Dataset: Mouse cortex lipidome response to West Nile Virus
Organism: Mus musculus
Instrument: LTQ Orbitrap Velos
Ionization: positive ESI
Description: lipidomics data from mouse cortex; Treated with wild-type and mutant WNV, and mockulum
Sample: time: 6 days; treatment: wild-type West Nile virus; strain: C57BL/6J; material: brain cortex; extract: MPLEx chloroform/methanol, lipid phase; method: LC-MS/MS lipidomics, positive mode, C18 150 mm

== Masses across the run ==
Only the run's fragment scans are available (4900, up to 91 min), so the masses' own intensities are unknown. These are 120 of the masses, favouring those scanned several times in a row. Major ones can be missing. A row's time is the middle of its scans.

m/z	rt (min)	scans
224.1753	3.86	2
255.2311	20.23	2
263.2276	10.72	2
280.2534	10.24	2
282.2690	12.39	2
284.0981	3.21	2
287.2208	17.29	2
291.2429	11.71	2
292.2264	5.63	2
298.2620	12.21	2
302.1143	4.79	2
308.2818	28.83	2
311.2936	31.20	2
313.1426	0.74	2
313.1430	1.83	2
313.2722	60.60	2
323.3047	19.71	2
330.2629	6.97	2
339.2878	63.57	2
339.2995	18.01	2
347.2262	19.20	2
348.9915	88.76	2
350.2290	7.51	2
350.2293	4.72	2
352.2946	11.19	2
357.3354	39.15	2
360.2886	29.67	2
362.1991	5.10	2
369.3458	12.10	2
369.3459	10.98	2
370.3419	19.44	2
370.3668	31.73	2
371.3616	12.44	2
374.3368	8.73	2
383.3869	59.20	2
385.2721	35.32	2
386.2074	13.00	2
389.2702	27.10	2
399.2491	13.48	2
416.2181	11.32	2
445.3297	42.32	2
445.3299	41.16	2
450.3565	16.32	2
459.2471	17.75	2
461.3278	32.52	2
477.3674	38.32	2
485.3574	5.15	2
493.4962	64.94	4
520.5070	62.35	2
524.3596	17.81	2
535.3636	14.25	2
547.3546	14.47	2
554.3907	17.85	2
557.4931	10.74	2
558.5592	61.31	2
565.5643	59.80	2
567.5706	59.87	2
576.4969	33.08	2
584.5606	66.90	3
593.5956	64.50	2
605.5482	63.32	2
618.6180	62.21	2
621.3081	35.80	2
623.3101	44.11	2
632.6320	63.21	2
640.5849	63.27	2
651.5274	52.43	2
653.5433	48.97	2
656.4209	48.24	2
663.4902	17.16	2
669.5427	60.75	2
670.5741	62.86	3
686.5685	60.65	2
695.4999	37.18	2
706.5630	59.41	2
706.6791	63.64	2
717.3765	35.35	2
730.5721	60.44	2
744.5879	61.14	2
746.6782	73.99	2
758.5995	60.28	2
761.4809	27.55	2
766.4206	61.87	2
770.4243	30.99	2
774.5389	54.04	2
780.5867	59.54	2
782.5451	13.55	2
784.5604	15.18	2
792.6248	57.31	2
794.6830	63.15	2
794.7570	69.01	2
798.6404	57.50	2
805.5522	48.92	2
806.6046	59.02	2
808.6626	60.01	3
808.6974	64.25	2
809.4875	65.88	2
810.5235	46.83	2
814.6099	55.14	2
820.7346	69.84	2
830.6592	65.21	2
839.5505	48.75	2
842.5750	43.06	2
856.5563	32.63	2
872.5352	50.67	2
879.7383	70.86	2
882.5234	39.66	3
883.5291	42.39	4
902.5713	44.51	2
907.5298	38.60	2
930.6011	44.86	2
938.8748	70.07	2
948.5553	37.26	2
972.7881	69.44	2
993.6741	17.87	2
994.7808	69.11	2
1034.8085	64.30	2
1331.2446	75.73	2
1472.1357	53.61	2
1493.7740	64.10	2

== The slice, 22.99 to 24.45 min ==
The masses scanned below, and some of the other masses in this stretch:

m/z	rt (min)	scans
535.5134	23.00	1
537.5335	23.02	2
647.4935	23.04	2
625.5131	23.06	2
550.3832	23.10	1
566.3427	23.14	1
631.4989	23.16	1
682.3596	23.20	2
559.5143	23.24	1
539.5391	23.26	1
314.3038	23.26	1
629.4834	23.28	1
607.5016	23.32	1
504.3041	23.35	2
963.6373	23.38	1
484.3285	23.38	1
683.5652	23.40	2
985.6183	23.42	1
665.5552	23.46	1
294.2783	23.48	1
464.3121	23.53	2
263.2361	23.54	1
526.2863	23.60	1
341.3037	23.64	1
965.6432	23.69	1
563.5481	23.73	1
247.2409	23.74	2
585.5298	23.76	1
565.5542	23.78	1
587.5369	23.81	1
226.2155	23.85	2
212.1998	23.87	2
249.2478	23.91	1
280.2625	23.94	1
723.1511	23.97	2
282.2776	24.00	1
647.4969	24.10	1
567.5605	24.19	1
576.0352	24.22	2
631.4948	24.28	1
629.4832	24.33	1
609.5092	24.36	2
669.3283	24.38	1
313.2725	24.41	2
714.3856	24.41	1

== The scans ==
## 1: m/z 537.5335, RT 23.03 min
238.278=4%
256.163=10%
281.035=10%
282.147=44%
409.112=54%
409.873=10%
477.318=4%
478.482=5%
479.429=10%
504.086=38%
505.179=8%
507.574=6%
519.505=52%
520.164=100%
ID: Ion formula C34H69N2O2+; adduct and structure open. This scan alone may not settle the call. Much of the strong signal is not assigned to this ion.

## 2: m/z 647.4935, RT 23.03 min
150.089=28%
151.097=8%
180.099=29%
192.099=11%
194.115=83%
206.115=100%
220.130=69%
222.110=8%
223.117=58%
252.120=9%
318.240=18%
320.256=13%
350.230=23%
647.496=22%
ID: Ion formula probably C36H68N2NaO6+.
Peak formulas, by exact mass:
- 150.089 C7H13NNaO+
- 151.097 C6H15O4+
- 180.099 C8H15NNaO2+
- 192.099 C9H15NNaO2+
- 194.115 C9H17NNaO2+
- 206.115 C10H17NNaO2+
- 220.130 C11H19NNaO2+
- 222.110 C10H17NNaO3+
- 223.117 C9H19O6+
- 252.120 C11H19NNaO4+
- 318.240 C18H33NNaO2+
- 320.256 C18H35NNaO2+
- 350.230 C18H33NNaO4+
- 647.496 C36H68N2NaO6+ (precursor)

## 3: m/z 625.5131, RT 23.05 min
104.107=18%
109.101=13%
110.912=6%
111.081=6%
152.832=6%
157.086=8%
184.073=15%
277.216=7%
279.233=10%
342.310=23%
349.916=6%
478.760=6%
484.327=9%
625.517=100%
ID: Small ions: 157.086 C8H13O3+, 111.081 C7H11O+, 109.101 C8H13+, 104.107 C5H14NO+.

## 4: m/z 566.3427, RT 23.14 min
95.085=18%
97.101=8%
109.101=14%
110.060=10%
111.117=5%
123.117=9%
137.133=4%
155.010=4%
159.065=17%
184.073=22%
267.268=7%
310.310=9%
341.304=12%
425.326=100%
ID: Ion formula C27H53NO9P+; adduct and structure open. Class: Glycerophospholipids.
Peak formulas, by exact mass:
- 95.085 C7H11+
- 97.101 C7H13+
- 109.101 C8H13+
- 110.060 C6H8NO+
- 111.117 C8H15+
- 123.117 C9H15+
- 159.065 C7H11O4+
- 184.073 C5H15NO4P+
- 267.268 C18H35O+
- 310.310 C20H40NO+
- 341.304 C21H41O3+
- 425.326 C25H45O5+

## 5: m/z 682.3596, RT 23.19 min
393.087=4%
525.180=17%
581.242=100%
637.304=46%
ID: Mass differences fit C2H7N to 637.304. Formula candidates: C29H57NNaO15+ 0.25; C31H56NO15+ 0.10.

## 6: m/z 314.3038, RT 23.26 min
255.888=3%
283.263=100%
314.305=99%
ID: Ion formula C19H40NO2+; adduct and structure open.
Peak formulas, by exact mass:
- 283.263 C18H35O2+ loss of CH5N
- 314.305 C19H40NO2+ (precursor)

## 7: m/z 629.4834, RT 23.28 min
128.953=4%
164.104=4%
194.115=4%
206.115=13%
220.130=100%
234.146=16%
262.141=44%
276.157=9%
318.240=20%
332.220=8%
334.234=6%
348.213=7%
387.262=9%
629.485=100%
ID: Ion C36H66N2NaO5+, likely [M+Na]+ of C36H66N2O5; structure open.
Peak formulas, by exact mass:
- 164.104 C8H15NNaO+
- 194.115 C9H17NNaO2+
- 206.115 C10H17NNaO2+
- 220.130 C11H19NNaO2+
- 234.146 C12H21NNaO2+
- 262.141 C13H21NNaO3+
- 276.157 C14H23NNaO3+
- 318.240 C18H33NNaO2+
- 332.220 C18H31NNaO3+
- 334.234 C18H33NNaO3+
- 348.213 C18H31NNaO4+
- 387.262 C21H36N2NaO3+
- 629.485 C36H66N2NaO5+ (precursor)

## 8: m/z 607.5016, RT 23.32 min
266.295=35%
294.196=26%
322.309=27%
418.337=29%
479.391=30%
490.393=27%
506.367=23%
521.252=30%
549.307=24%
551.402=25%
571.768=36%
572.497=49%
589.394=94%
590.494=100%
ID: Appears at about the same time as scan 7, and the two masses fit one molecule, C36H66N2O5, as [M+Na]+ there and [M+H]+ here. That would make the ion C36H67N2O5+.

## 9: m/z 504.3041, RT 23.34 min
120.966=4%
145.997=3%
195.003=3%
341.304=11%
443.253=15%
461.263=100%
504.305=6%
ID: [M+Na]+ of LPE 18:0, C23H48NO7P; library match, given at the level the spectrum supports. (lysophosphatidylethanolamine).
Peak formulas, by exact mass:
- 145.997 C2H6NNaO3P+
- 195.003 C3H9NaO6P+
- 341.304 C21H41O3+
- 443.253 C21H41NaO6P+ loss of C2H7NO
- 461.263 C21H43NaO7P+ loss of C2H5N
- 504.305 C23H48NNaO7P+ (precursor)

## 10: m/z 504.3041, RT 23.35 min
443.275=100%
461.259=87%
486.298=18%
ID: Ion formula probably C23H48NNaO7P+. This scan alone may not settle the call.

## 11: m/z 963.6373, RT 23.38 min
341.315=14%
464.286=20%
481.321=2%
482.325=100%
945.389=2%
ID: Appears at about the same time as scan 9, and the two masses fit one molecule, C23H48NO7P, as [M+Na]+ there and [2M+H]+ here. Likely the lipid LPE 18:0 (C23H48NO7P, [2M+H]+). This ion alone may not settle the call.
Peak formulas, by exact mass:
- 341.315 C20H41N2O2+
- 464.286 C22H42NO9+

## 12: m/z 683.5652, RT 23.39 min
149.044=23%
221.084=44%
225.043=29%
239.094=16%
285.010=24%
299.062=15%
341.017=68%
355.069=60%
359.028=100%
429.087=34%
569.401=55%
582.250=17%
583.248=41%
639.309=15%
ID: Small ions: 149.044 C5H9O5+.

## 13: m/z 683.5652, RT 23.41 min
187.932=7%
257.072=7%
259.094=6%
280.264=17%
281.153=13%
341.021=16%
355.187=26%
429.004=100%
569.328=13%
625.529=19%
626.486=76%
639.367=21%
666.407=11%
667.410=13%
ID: Likely siloxane background ion. This scan alone may not settle the call.

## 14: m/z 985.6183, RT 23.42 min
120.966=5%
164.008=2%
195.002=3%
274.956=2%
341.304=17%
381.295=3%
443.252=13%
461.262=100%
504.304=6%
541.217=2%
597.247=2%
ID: Appears at about the same time as scan 9, and the two masses fit one molecule, C23H48NO7P, as [M+Na]+ there and [2M+Na]+ here. So this ion is probably C46H96N2NaO14P2+.

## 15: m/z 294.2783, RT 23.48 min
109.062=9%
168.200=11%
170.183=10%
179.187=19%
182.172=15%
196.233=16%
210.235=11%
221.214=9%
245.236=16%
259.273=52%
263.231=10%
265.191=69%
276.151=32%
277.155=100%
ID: Ion formula probably C19H36NO+. This scan alone may not settle the call. Much of the strong signal is not assigned to this ion.

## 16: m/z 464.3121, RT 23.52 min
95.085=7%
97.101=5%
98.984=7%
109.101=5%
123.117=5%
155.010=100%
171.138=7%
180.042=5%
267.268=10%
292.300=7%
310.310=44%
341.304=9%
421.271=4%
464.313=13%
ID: Ion C23H47NO6P+, likely [M+H]+ of C23H46NO6P; structure open. Class: Glycerophospholipids.
Peak formulas, by exact mass:
- 95.085 C7H11+
- 97.101 C7H13+
- 98.984 H4O4P+
- 109.101 C8H13+
- 123.117 C9H15+
- 155.010 C3H8O5P+
- 171.138 C10H19O2+
- 180.042 C5H11NO4P+
- 267.268 C18H35O+
- 292.300 C20H38N+
- 310.310 C20H40NO+
- 341.304 C21H41O3+
- 421.271 C21H42O6P+ loss of C2H5N
- 464.313 C23H47NO6P+ (precursor)

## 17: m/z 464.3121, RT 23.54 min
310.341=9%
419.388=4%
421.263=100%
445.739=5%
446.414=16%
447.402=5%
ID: Ion formula C23H47NO6P+; adduct and structure open. This scan alone may not settle the call.

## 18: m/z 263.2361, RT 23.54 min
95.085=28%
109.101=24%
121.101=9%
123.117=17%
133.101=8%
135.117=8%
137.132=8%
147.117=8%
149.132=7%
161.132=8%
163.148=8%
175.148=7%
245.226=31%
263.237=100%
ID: Ion formula C18H31O+; adduct and structure open. Class: Fatty Acyls.
Peak formulas, by exact mass:
- 95.085 C7H11+
- 109.101 C8H13+
- 121.101 C9H13+
- 123.117 C9H15+
- 133.101 C10H13+
- 135.117 C10H15+
- 137.132 C10H17+
- 147.117 C11H15+
- 149.132 C11H17+
- 161.132 C12H17+
- 163.148 C12H19+
- 175.148 C13H19+ loss of C5H12O
- 245.226 C18H29+ loss of H2O
- 263.237 C18H31O+ (precursor)

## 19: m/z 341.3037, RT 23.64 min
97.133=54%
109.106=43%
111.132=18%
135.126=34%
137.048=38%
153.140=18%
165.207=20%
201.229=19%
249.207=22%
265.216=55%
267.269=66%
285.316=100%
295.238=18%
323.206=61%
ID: Ion formula C21H41O3+; adduct and structure open.

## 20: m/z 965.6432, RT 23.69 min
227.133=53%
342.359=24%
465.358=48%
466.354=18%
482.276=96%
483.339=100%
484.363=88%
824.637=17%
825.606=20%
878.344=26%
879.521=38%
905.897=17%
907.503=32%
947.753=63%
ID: Ion formula probably C46H97N2O14P2+. What was isolated is the M+2 isotope of that ion.

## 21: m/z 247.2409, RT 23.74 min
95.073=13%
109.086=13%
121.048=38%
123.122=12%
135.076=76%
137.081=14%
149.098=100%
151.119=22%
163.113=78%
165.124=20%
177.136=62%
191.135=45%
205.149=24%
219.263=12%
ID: Ion formula C18H31+; adduct and structure open. This scan alone may not settle the call. Much of the strong signal is not assigned to this ion.

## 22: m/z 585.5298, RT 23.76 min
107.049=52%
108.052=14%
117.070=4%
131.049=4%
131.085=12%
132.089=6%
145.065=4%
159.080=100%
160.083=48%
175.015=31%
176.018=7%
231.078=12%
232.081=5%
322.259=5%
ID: Ion formula C36H70N2NaO2+; adduct and structure open. This ion alone may not settle the call.
Peak formulas, by exact mass:
- 107.049 C7H7O+
- 131.049 C9H7O+
- 131.085 C10H11+
- 159.080 C11H11O+

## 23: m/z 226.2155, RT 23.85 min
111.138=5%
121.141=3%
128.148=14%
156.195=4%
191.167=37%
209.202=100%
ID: Ion formula C14H28NO+; adduct and structure open. This scan alone may not settle the call. Much of the strong signal is not assigned to this ion.

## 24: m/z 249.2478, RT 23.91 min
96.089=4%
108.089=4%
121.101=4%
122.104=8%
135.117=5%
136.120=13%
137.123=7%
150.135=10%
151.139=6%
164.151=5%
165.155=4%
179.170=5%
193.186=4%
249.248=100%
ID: Mass differences fit C4H8 to 193.186.

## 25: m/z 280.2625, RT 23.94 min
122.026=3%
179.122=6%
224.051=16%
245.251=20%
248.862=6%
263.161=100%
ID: Ion formula C18H34NO+; adduct and structure open. This scan alone may not settle the call. Much of the strong signal is not assigned to this ion.

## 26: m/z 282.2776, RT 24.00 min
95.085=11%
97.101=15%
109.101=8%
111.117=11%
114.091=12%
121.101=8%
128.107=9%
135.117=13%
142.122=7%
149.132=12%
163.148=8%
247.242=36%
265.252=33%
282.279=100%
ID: Tentatively the lipid FA 18:1 amide (C18H35NO, [M+H]+).
Peak formulas, by exact mass:
- 95.085 C7H11+
- 97.101 C7H13+
- 109.101 C8H13+
- 111.117 C8H15+
- 114.091 C6H12NO+
- 121.101 C9H13+
- 128.107 C7H14NO+
- 135.117 C10H15+
- 142.122 C8H16NO+
- 149.132 C11H17+
- 247.242 C18H31+ loss of H2O + NH3
- 265.252 C18H33O+ loss of NH3
- 282.279 C18H36NO+ (precursor)

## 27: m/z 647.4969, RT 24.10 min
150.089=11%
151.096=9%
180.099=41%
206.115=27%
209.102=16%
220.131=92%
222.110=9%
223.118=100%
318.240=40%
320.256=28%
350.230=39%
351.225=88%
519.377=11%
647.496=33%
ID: Ion formula probably C36H68N2NaO6+.
Peak formulas, by exact mass:
- 150.089 C7H13NNaO+
- 151.096 C6H15O4+
- 180.099 C8H15NNaO2+
- 206.115 C10H17NNaO2+
- 209.102 C8H17O6+
- 220.131 C11H19NNaO2+
- 222.110 C10H17NNaO3+
- 223.118 C9H19O6+
- 318.240 C18H33NNaO2+
- 320.256 C18H35NNaO2+
- 350.230 C18H33NNaO4+
- 351.225 C17H32N2NaO4+
- 519.377 C28H52N2NaO5+
- 647.496 C36H68N2NaO6+ (precursor)

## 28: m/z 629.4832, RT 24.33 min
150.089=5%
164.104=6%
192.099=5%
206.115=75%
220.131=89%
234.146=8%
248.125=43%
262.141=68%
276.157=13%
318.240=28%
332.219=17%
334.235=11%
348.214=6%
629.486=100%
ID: Ion C36H66N2NaO5+, likely [M+Na]+ of C36H66N2O5; structure open.
Peak formulas, by exact mass:
- 150.089 C7H13NNaO+
- 164.104 C8H15NNaO+
- 192.099 C9H15NNaO2+
- 206.115 C10H17NNaO2+
- 220.131 C11H19NNaO2+
- 234.146 C12H21NNaO2+
- 248.125 C12H19NNaO3+
- 262.141 C13H21NNaO3+
- 276.157 C14H23NNaO3+
- 318.240 C18H33NNaO2+
- 332.219 C18H31NNaO3+
- 334.235 C18H33NNaO3+
- 348.214 C18H31NNaO4+
- 629.486 C36H66N2NaO5+ (precursor)

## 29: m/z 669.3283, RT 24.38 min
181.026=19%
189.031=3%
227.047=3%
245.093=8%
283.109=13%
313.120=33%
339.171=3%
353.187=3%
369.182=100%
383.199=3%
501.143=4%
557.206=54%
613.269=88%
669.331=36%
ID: Mass differences fit C4H8 to 613.269. Formula candidates: C41H46N2NaO5+ 0.18.

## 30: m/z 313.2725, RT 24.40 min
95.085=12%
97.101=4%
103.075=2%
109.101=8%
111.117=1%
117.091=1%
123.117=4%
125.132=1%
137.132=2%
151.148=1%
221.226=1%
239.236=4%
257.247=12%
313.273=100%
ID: Ion formula C19H37O3+; adduct and structure open. Class: Glycerolipids.
Peak formulas, by exact mass:
- 95.085 C7H11+
- 97.101 C7H13+
- 103.075 C5H11O2+
- 109.101 C8H13+
- 111.117 C8H15+
- 117.091 C6H13O2+
- 123.117 C9H15+
- 125.132 C9H17+
- 137.132 C10H17+
- 151.148 C11H19+
- 221.226 C16H29+ loss of C3H8O3
- 239.236 C16H31O+ loss of C3H6O2
- 257.247 C16H33O2+ loss of C3H4O
- 313.273 C19H37O3+ (precursor)

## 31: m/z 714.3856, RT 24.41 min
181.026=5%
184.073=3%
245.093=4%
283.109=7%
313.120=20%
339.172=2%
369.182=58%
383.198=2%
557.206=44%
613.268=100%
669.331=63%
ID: Mass differences fit C2H7N to 669.331. Formula candidates: C30H61NNaO16+ 0.22.

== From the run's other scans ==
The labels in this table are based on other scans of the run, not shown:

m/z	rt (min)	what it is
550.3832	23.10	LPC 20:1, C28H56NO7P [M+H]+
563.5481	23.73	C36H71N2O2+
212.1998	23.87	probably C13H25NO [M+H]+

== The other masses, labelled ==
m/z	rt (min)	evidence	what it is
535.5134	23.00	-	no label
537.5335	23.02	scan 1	probably C34H69N2O2+ (the spectrum may be mixed)
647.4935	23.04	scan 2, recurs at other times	tentatively C36H68N2NaO6+ (perhaps background, or a peak's tail)
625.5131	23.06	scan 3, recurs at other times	no label (perhaps background, or a peak's tail)
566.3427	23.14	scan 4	C27H53NO9P+
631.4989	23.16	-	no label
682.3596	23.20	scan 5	no label
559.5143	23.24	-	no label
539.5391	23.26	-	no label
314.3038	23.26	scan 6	C19H40NO2+
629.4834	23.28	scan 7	probably C36H66N2O5 [M+Na]+
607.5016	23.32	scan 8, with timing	probably [M+H]+ of the molecule that gives 629.4834 (C36H66N2O5)
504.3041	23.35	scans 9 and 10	putatively LPE 18:0, C23H48NO7P [M+Na]+
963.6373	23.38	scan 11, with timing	probably [2M+H]+ of the molecule that gives 504.3041 (putatively LPE 18:0)
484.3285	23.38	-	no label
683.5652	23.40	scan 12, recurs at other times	no label (perhaps background, or a peak's tail)
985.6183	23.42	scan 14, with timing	probably [2M+Na]+ of the molecule that gives 504.3041 (putatively LPE 18:0)
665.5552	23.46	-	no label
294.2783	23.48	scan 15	tentatively C19H36NO+ (the spectrum may be mixed)
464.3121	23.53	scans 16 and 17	probably C23H46NO6P [M+H]+
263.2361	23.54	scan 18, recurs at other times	C18H31O+ (perhaps background, or a peak's tail)
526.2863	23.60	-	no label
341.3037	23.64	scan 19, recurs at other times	probably C21H41O3+ (perhaps background, or a peak's tail)
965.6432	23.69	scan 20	perhaps an isotope peak of C46H97N2O14P2+
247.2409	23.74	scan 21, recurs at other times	probably C18H31+ (the spectrum may be mixed) (perhaps background, or a peak's tail)
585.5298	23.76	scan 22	probably C36H70N2NaO2+
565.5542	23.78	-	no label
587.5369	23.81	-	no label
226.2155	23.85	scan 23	probably C14H28NO+ (the spectrum may be mixed)
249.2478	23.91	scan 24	no label
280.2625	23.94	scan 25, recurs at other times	probably C18H34NO+ (the spectrum may be mixed) (perhaps background, or a peak's tail)
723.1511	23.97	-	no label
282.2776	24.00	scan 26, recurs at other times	tentatively FA 18:1 amide, C18H35NO [M+H]+, usually a lab contaminant (perhaps background, or a peak's tail)
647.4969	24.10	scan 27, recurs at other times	tentatively C36H68N2NaO6+ (perhaps background, or a peak's tail)
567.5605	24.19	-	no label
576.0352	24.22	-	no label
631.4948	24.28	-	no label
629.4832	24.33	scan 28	probably C36H66N2O5 [M+Na]+
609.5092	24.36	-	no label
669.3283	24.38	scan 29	no label
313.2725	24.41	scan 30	C19H37O3+
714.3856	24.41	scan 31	no label

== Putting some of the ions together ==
- At 23.28 min, 2 masses probably come from one molecule, C36H66N2O5: 629.4834 [M+Na]+ and 607.5016 [M+H]+.
- At 23.35 min, 3 masses probably come from one molecule, putatively LPE 18:0 (C23H48NO7P): 504.3041 [M+Na]+, 963.6373 [2M+H]+ and 985.6183 [2M+Na]+.